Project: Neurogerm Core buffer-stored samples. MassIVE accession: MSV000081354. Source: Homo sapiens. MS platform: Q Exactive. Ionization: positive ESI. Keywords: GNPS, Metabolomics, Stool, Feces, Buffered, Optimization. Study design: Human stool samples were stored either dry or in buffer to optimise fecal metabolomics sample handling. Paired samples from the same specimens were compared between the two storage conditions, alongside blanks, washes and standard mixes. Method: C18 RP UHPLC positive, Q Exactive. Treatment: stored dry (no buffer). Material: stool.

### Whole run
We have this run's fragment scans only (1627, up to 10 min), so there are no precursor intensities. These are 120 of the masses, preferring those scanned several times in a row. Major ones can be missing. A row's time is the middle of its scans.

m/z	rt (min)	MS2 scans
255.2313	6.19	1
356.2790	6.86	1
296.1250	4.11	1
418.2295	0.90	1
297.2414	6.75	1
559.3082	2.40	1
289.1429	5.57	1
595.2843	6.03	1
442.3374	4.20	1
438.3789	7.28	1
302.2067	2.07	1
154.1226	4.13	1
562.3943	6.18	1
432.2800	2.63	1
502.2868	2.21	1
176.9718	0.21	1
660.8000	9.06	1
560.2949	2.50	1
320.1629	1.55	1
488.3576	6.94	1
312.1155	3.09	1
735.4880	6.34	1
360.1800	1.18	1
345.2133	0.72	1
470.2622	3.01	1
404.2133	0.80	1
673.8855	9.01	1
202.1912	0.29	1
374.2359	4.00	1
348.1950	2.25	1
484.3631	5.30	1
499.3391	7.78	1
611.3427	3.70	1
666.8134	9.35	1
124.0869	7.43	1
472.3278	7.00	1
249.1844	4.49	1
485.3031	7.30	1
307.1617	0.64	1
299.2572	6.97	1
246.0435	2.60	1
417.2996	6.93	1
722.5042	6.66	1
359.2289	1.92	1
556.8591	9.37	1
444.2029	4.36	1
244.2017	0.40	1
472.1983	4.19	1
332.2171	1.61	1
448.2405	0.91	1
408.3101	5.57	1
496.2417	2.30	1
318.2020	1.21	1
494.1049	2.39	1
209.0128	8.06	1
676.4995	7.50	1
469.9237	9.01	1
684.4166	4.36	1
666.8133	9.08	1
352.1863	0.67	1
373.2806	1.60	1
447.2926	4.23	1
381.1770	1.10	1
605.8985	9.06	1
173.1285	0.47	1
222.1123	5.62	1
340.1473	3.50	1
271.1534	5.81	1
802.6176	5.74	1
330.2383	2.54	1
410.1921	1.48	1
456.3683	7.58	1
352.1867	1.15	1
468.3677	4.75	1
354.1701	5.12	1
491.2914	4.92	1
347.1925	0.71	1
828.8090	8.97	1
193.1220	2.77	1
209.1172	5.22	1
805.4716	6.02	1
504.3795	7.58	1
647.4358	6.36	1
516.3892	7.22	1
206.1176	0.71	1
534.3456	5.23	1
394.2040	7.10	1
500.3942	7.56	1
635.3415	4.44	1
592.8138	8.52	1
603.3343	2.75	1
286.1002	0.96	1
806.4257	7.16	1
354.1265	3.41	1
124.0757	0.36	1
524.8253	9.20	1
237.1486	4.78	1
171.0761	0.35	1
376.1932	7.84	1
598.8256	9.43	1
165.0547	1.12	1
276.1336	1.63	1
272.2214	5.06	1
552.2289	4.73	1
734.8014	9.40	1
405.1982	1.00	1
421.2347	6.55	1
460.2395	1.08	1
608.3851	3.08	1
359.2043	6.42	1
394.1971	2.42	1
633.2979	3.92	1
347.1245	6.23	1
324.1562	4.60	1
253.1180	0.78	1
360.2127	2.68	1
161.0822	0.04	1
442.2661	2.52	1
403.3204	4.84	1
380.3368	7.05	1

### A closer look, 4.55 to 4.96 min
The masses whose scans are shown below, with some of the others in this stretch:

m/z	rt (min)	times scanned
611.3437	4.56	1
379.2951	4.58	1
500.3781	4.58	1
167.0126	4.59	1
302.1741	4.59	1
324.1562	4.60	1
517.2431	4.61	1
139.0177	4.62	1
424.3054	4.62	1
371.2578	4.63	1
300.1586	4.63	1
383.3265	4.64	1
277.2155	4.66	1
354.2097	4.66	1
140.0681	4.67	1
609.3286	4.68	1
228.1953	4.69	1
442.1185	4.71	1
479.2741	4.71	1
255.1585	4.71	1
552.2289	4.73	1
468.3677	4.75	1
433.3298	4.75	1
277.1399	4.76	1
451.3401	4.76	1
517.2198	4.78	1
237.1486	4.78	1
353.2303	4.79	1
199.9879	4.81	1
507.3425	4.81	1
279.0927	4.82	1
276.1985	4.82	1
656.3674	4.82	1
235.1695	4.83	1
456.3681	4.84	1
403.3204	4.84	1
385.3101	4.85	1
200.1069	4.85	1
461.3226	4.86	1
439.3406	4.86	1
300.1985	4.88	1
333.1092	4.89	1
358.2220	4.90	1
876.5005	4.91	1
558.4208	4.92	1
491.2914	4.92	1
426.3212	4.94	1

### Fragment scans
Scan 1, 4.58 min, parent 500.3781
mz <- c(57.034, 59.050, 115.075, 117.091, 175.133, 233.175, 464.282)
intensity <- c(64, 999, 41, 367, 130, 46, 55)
Likely PPG (8), CC(O)COC(C)COC(C)COC(C)COC(C)COC(C)COC(C)COC(C)CO (C24H50O9, [M+NH4]+).
Ranked candidates for C24H50O9 [M+NH4]+: PPG (8), CC(O)COC(C)COC(C)COC(C)COC(C)COC(C)COC(C)COC(C)CO 0.72; CC(O)COC(C)COC(C)COC(C)COCC(C)OCC(C)OCC(C)OCC(C)O 0.06; none of these 0.22
Peak formulas, by exact mass: 57.034: C3H5O+; 59.050: C3H7O+; 115.075: C6H11O2+; 117.091: C6H13O2+; 175.133: C9H19O3+; 233.175: C12H25O4+

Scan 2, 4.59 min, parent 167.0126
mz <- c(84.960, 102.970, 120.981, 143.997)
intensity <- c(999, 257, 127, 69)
Reads as inorganic or metal-containing ion.

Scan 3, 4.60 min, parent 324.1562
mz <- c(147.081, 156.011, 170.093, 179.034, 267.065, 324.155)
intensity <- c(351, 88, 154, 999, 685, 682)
Ion C18H23NNaO3+, likely [M+Na]+ of C18H23NO3; structure open. Another ion of the same compound would help confirm this.
Peak formulas, by exact mass: 147.081: C10H11O+ (loss of C8H12NNaO2); 179.034: C10H6NNaO+•; 324.155: precursor

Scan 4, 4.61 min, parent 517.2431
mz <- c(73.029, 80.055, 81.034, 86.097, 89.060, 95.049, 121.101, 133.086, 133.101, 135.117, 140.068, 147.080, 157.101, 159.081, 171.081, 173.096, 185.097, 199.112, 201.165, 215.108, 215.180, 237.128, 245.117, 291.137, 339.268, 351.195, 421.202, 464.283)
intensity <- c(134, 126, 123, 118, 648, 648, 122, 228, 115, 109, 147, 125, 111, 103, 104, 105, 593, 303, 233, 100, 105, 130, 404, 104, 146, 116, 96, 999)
By mass alone: 157.101 C12H13+, 135.117 C10H15+, 133.101 C10H13+, 121.101 C9H13+, 95.049 C6H7O+, 89.060 C4H9O2+, 86.097 C5H12N+, 81.034 C5H5O+, 73.029 C3H5O2+. Possible markers: 89.060 (polyethylene glycol unit).

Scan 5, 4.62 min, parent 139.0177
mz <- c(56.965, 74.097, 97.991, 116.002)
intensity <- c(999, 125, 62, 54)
Reads as inorganic or metal-containing ion.

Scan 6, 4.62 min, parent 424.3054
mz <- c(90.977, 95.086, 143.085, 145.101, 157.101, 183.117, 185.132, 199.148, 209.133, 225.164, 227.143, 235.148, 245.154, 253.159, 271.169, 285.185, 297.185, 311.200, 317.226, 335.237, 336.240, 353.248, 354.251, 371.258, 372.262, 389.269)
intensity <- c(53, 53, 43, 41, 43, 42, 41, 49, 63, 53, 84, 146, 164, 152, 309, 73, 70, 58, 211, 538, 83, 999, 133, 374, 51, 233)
[M+NH4]+ of C24H38O5; best candidate, uncertain: 7-Ketodeoxycholic acid, CC(CCC(=O)O)C1CCC2C3C(=O)CC4CC(O)CCC4(C)C3CC(O)C12C.
Ranked candidates for C24H38O5 [M+NH4]+: 7-Ketodeoxycholic acid, CC(CCC(=O)O)C1CCC2C3C(=O)CC4CC(O)CCC4(C)C3CC(O)C12C 0.67; none of these 0.33
Peak formulas, by exact mass: 95.086: C7H11+; 143.085: C11H11+; 145.101: C11H13+; 157.101: C12H13+; 183.117: C14H15+; 185.132: C14H17+; 199.148: C15H19+; 209.133: C16H17+; 225.164: C17H21+; 227.143: C16H19O+; 311.200: C21H27O2+; 335.237: C24H31O+; 353.248: C24H33O2+; 371.258: C24H35O3+ (loss of 2 H2O + NH3); 389.269: C24H37O4+ (loss of H2O + NH3)

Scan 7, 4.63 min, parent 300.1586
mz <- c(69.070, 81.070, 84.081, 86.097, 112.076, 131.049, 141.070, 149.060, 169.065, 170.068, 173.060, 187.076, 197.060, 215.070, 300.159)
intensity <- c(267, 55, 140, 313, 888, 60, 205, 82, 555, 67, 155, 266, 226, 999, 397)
[M+H]+ of C18H21NO3; best candidate, uncertain: O=C(C=CC=CC=Cc1ccc(O)c(O)c1)N1CCCCC1.
Ranked candidates for C18H21NO3 [M+H]+: O=C(C=CC=CC=Cc1ccc(O)c(O)c1)N1CCCCC1 0.56; none of these 0.44
Peak formulas, by exact mass: 69.070: C5H9+; 81.070: C6H9+; 84.081: C5H10N+; 86.097: C5H12N+; 112.076: C6H10NO+ (loss of C12H12O2); 131.049: C9H7O+ (loss of C9H15NO2); 141.070: C11H9+ (loss of C7H13NO3); 149.060: C9H9O2+ (loss of C9H13NO); 169.065: C12H9O+ (loss of C6H13NO2); 173.060: C11H9O2+ (loss of C7H13NO); 187.076: C12H11O2+ (loss of C6H11NO); 197.060: C13H9O2+ (loss of C5H13NO); 215.070: C13H11O3+ (loss of C5H11N); 300.159: precursor

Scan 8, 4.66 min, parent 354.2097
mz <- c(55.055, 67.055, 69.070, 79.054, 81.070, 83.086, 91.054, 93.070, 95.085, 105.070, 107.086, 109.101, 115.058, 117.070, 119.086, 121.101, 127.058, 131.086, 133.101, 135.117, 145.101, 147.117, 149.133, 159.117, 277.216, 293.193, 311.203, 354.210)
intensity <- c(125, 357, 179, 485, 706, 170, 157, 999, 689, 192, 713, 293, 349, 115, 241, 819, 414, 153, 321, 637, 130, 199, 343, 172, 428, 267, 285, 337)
Tentative composition C19H32NO3S+.
Peak formulas, by exact mass: 55.055: C4H7+; 67.055: C5H7+; 69.070: C5H9+; 79.054: C6H7+; 81.070: C6H9+; 83.086: C6H11+; 91.054: C7H7+; 93.070: C7H9+; 95.085: C7H11+; 105.070: C8H9+; 107.086: C8H11+; 109.101: C8H13+; 115.058: C6H11S+; 117.070: C9H9+; 119.086: C9H11+; 121.101: C9H13+; 127.058: C7H11S+; 131.086: C10H11+; 133.101: C10H13+; 135.117: C10H15+; 145.101: C11H13+; 147.117: C11H15+; 149.133: C11H17+; 159.117: C12H15+ (loss of C7H17NO3S); 277.216: C18H29O2+ (loss of CH3NOS); 293.193: C18H29OS+ (loss of CH3NO2); 311.203: C18H31O2S+ (loss of HNCO); 354.210: precursor

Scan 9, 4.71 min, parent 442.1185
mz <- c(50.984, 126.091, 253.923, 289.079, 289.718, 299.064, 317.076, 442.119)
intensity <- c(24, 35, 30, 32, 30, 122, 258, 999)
Likely Dolutegravir, CC1CCOC2Cn3cc(C(=O)NCc4ccc(F)cc4F)c(=O)c(O)c3C(=O)N12 (C20H19F2N3O5, [M+Na]+).
Ranked candidates for C20H19F2N3O5 [M+Na]+: Dolutegravir, CC1CCOC2Cn3cc(C(=O)NCc4ccc(F)cc4F)c(=O)c(O)c3C(=O)N12 0.71; CC1CCOC2Cn3cc(C(=O)NCc4c(F)cccc4F)c(=O)c(O)c3C(=O)N12 0.05; none of these 0.24
Peak formulas, by exact mass: 50.984: CNaO+; 126.091: C7H12NO+; 317.076: C19H12F2NaO+ (loss of CH7N3O4); 442.119: precursor

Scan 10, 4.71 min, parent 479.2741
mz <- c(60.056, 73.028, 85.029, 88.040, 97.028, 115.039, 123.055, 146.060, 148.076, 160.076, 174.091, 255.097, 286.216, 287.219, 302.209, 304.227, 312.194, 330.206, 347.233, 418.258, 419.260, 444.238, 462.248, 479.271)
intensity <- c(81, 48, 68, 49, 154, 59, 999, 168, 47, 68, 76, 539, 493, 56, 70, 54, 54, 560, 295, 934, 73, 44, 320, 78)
Tentative composition C25H39N2O7+.
Peak formulas, by exact mass: 73.028: C3H5O2+; 85.029: C4H5O2+; 88.040: C3H6NO2+; 97.028: C5H5O2+; 115.039: C5H7O3+; 123.055: C6H7N2O+; 146.060: C9H8NO+; 148.076: C9H10NO+; 160.076: C10H10NO+; 174.091: C11H12NO+; 255.097: C11H15N2O5+; 286.216: C19H28NO+ (loss of C6H11NO6); 304.227: C19H30NO2+ (loss of C6H9NO5); 330.206: C20H28NO3+ (loss of C5H11NO4); 347.233: C20H31N2O3+ (loss of C5H8O4); 418.258: C24H36NO5+ (loss of CH3NO2); 444.238: C25H34NO6+ (loss of H2O + NH3); 462.248: C25H36NO7+ (loss of NH3); 479.271: precursor

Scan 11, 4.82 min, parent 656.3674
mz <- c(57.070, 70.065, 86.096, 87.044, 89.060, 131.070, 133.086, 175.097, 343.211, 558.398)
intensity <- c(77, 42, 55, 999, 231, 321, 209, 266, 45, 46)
By mass alone: 133.086 C6H13O3+, 131.070 C6H11O3+, 89.060 C4H9O2+, 87.044 C4H7O2+, 86.096 C5H12N+, 57.070 C4H9+. Possible markers: 133.086 (polyethylene glycol unit), 89.060 (polyethylene glycol unit).

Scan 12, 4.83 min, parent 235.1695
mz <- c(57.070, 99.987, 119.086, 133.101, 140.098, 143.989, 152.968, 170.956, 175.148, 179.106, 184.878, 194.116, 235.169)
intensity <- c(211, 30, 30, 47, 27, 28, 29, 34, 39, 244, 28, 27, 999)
[M+H]+ of C15H22O2; best candidate, uncertain: 3,5-Ditert-butyl-4-hydroxybenzaldehyde, CC(C)(C)c1cc(C=O)cc(C(C)(C)C)c1O.
Ranked candidates for C15H22O2 [M+H]+: 3,5-Ditert-butyl-4-hydroxybenzaldehyde, CC(C)(C)c1cc(C=O)cc(C(C)(C)C)c1O 0.66; 3,5-Di-tert-butylsalicylaldehyde, CC(C)(C)c1cc(C=O)c(O)c(C(C)(C)C)c1 0.19; 3,5-Di-tert-butylbenzoic acid, CC(C)(C)c1cc(C(=O)O)cc(C(C)(C)C)c1 0.03; none of these 0.12
Peak formulas, by exact mass: 57.070: C4H9+ (loss of C11H14O2); 119.086: C9H11+ (loss of C6H12O2); 133.101: C10H13+ (loss of C5H10O2); 175.148: C13H19+ (loss of C2H4O2); 179.106: C11H15O2+ (loss of C4H8); 235.169: precursor

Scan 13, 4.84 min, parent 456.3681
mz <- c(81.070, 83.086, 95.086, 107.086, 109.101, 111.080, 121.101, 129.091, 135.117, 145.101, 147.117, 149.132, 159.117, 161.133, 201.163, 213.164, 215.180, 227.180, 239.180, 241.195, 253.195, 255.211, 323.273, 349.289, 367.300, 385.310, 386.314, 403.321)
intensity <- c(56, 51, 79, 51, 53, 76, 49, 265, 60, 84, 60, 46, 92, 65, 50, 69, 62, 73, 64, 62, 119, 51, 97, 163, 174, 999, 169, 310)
Tentatively CC(O)C(O)CCC(C)C1CCC2C3C(O)CC4CC(O)CCC4(C)C3CC(O)C12C or a related isomer (C26H46O5, [M+NH4]+).
Ranked candidates for C26H46O5 [M+NH4]+: CC(O)C(O)CCC(C)C1CCC2C3C(O)CC4CC(O)CCC4(C)C3CC(O)C12C 0.22; CC(CCC(O)CCO)C1CCC2C3C(O)CC4CC(O)CCC4(C)C3CC(O)C12C 0.13; none of these 0.65
Peak formulas, by exact mass: 81.070: C6H9+; 83.086: C6H11+; 95.086: C7H11+; 107.086: C8H11+; 109.101: C8H13+; 111.080: C7H11O+; 121.101: C9H13+; 129.091: C7H13O2+; 135.117: C10H15+; 145.101: C11H13+; 147.117: C11H15+; 149.132: C11H17+; 159.117: C12H15+; 161.133: C12H17+; 201.163: C15H21+; 213.164: C16H21+; 215.180: C16H23+; 227.180: C17H23+; 239.180: C18H23+; 241.195: C18H25+; 323.273: C24H35+; 367.300: C26H39O+; 385.310: C26H41O2+; 403.321: C26H43O3+ (loss of 2 H2O + NH3)

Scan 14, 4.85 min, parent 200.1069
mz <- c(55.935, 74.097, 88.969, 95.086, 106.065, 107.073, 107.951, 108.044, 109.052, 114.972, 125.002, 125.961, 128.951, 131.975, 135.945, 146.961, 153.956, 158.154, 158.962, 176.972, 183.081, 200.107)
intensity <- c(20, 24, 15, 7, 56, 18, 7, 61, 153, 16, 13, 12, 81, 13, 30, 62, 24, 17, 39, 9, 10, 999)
Tentative composition C13H14NO+. Another ion of the same compound would help confirm this.

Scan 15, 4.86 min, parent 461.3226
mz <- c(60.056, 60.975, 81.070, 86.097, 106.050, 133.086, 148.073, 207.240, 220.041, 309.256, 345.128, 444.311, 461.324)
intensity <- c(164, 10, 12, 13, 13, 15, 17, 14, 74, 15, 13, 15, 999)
Elutes with scan 13, and the two masses fit one molecule, C26H46O5, as [M+NH4]+ there and [M+Na]+ here. Tentatively CC(O)C(O)CCC(C)C1CCC2C3C(O)CC4CC(O)CCC4(C)C3CC(O)C12C or a related isomer (C26H46O5, [M+Na]+). Another ion of the same compound would help confirm this.
Peak formulas, by exact mass: 81.070: C6H9+; 461.324: precursor

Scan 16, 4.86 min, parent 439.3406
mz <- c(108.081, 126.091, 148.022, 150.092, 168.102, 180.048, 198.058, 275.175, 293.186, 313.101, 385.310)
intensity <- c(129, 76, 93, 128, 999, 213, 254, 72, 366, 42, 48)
By mass alone: 150.092 C9H12NO+, 126.091 C7H12NO+, 108.081 C7H10N+.

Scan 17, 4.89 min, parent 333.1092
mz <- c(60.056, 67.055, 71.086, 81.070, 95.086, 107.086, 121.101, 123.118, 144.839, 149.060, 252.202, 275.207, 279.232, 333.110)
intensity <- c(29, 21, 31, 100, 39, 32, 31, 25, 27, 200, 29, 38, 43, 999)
[M+Na]+ of C19H18O4; best candidate, uncertain: S,R-Warfarin alcohol, CC(O)CC(c1ccccc1)c1c(O)c2ccccc2oc1=O. Class: Coumarins and derivatives. Another ion of the same compound would help confirm this.
Peak formulas, by exact mass: 67.055: C5H7+; 71.086: C5H11+; 81.070: C6H9+; 95.086: C7H11+; 107.086: C8H11+; 121.101: C9H13+; 149.060: C9H9O2+ (loss of C10H9NaO2); 333.110: precursor

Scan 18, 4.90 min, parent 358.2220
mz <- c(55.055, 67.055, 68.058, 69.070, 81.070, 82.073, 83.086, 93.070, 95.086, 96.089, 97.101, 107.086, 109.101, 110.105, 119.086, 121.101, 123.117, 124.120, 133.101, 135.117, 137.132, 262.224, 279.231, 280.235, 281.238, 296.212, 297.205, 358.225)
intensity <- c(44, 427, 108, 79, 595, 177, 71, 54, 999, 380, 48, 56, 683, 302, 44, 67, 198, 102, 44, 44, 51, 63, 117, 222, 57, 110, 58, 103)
By mass alone: 137.132 C10H17+, 123.117 C9H15+, 121.101 C9H13+, 109.101 C8H13+, 107.086 C8H11+, 95.086 C7H11+, 93.070 C7H9+, 83.086 C6H11+, 81.070 C6H9+, 69.070 C5H9+, 67.055 C5H7+. Ranked ion formulas (unconfirmed): C18H32NO6+, score 0.26.

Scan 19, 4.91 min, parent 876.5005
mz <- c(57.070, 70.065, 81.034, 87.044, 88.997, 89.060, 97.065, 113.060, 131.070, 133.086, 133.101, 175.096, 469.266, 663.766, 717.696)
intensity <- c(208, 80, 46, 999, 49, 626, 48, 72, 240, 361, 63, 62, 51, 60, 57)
By mass alone: 133.101 C10H13+, 133.086 C6H13O3+, 131.070 C6H11O3+, 113.060 C6H9O2+, 89.060 C4H9O2+, 87.044 C4H7O2+, 70.065 C4H8N+, 57.070 C4H9+. Possible markers: 133.086 (polyethylene glycol unit), 89.060 (polyethylene glycol unit).

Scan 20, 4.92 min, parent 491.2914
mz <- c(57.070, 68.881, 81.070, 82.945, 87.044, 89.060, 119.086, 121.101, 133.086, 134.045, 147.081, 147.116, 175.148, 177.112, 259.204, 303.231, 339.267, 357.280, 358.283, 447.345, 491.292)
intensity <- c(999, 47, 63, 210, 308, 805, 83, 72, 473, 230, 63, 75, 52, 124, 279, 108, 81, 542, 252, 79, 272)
By mass alone: 147.116 C11H15+, 133.086 C6H13O3+, 121.101 C9H13+, 119.086 C9H11+, 89.060 C4H9O2+, 87.044 C4H7O2+, 81.070 C6H9+, 57.070 C4H9+. Possible markers: 133.086 (polyethylene glycol unit), 89.060 (polyethylene glycol unit).

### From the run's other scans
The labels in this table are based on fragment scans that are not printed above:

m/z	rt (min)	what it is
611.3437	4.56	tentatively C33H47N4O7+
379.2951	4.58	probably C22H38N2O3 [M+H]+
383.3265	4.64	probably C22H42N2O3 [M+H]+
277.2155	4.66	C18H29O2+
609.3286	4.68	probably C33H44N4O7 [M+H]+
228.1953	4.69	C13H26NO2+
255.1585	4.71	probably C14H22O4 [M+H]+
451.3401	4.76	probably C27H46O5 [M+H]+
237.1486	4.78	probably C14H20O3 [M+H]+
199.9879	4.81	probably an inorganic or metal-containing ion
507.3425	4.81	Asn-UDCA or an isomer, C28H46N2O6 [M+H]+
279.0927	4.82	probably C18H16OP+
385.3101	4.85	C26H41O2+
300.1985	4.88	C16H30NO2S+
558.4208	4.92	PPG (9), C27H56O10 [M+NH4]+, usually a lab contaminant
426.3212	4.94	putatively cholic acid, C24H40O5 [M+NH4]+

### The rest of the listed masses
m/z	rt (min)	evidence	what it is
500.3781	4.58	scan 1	likely PPG (8), C24H50O9 [M+NH4]+, usually a lab contaminant
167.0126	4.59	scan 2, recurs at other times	probably an inorganic or metal-containing ion (perhaps background, or a peak's tail)
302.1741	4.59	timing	probably [M+H]+ of the molecule that gives 324.1562 (C18H23NO3)
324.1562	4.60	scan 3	probably C18H23NO3 [M+Na]+
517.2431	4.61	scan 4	not assigned
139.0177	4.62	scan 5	probably an inorganic or metal-containing ion
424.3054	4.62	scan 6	tentatively 7-Ketodeoxycholic acid, C24H38O5 [M+NH4]+
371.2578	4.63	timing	probably [M+H-2H2O]+ of the molecule that gives 424.3054 (tentatively 7-Ketodeoxycholic acid)
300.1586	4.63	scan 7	tentatively O=C(C=CC=CC=Cc1ccc(O)c(O)c1)N1CCCCC1, C18H21NO3 [M+H]+
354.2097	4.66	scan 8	tentatively C19H32NO3S+
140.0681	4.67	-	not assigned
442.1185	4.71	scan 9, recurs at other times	likely Dolutegravir, C20H19F2N3O5 [M+Na]+ (perhaps background, or a peak's tail)
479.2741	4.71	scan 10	tentatively C25H39N2O7+
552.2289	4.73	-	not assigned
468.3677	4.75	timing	probably [M+NH4]+ of the molecule that gives 451.3401 (C27H46O5)
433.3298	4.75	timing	probably [M+H-H2O]+ of the molecule that gives 451.3401 (C27H46O5)
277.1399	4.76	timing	probably [M+Na]+ of the molecule that gives 255.1585 (C14H22O4)
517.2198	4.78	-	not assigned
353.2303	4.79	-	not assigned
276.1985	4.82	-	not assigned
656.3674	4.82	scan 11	not assigned
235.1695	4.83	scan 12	tentatively 3,5-Ditert-butyl-4-hydroxybenzaldehyde, C15H22O2 [M+H]+, usually a lab contaminant
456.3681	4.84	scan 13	tentatively CC(O)C(O)CCC(C)C1CCC2C3C(O)CC4CC(O)CCC4(C)C3CC(O)C12C or an isomer, C26H46O5 [M+NH4]+
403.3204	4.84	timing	probably [M+H-2H2O]+ of the molecule that gives 456.3681 (C26H46O5)
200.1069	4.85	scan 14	tentatively C13H14NO+
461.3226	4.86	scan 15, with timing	probably [M+Na]+ of the molecule that gives 456.3681 (C26H46O5)
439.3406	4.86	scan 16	not assigned
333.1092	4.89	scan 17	tentatively S,R-Warfarin alcohol, C19H18O4 [M+Na]+
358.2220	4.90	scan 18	not assigned
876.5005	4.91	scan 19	not assigned
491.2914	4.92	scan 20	not assigned

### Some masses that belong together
- At 4.60 min, 2 masses probably come from one molecule, C18H23NO3: 324.1562 [M+Na]+ and 302.1741 [M+H]+.
- At 4.62 min, 2 masses probably come from one molecule, tentatively 7-Ketodeoxycholic acid (C24H38O5): 424.3054 [M+NH4]+ and 371.2578 [M+H-2H2O]+.
- At 4.71 min, 2 masses probably come from one molecule, C14H22O4: 255.1585 [M+H]+ and 277.1399 [M+Na]+.
- At 4.76 min, 3 masses probably come from one molecule, C27H46O5: 451.3401 [M+H]+, 468.3677 [M+NH4]+ and 433.3298 [M+H-H2O]+.
- At 4.84 min, 3 masses probably come from one molecule, tentatively CC(O)C(O)CCC(C)C1CCC2C3C(O)CC4CC(O)CCC4(C)C3CC(O)C12C or an isomer (C26H46O5): 456.3681 [M+NH4]+, 461.3226 [M+Na]+ and 403.3204 [M+H-2H2O]+.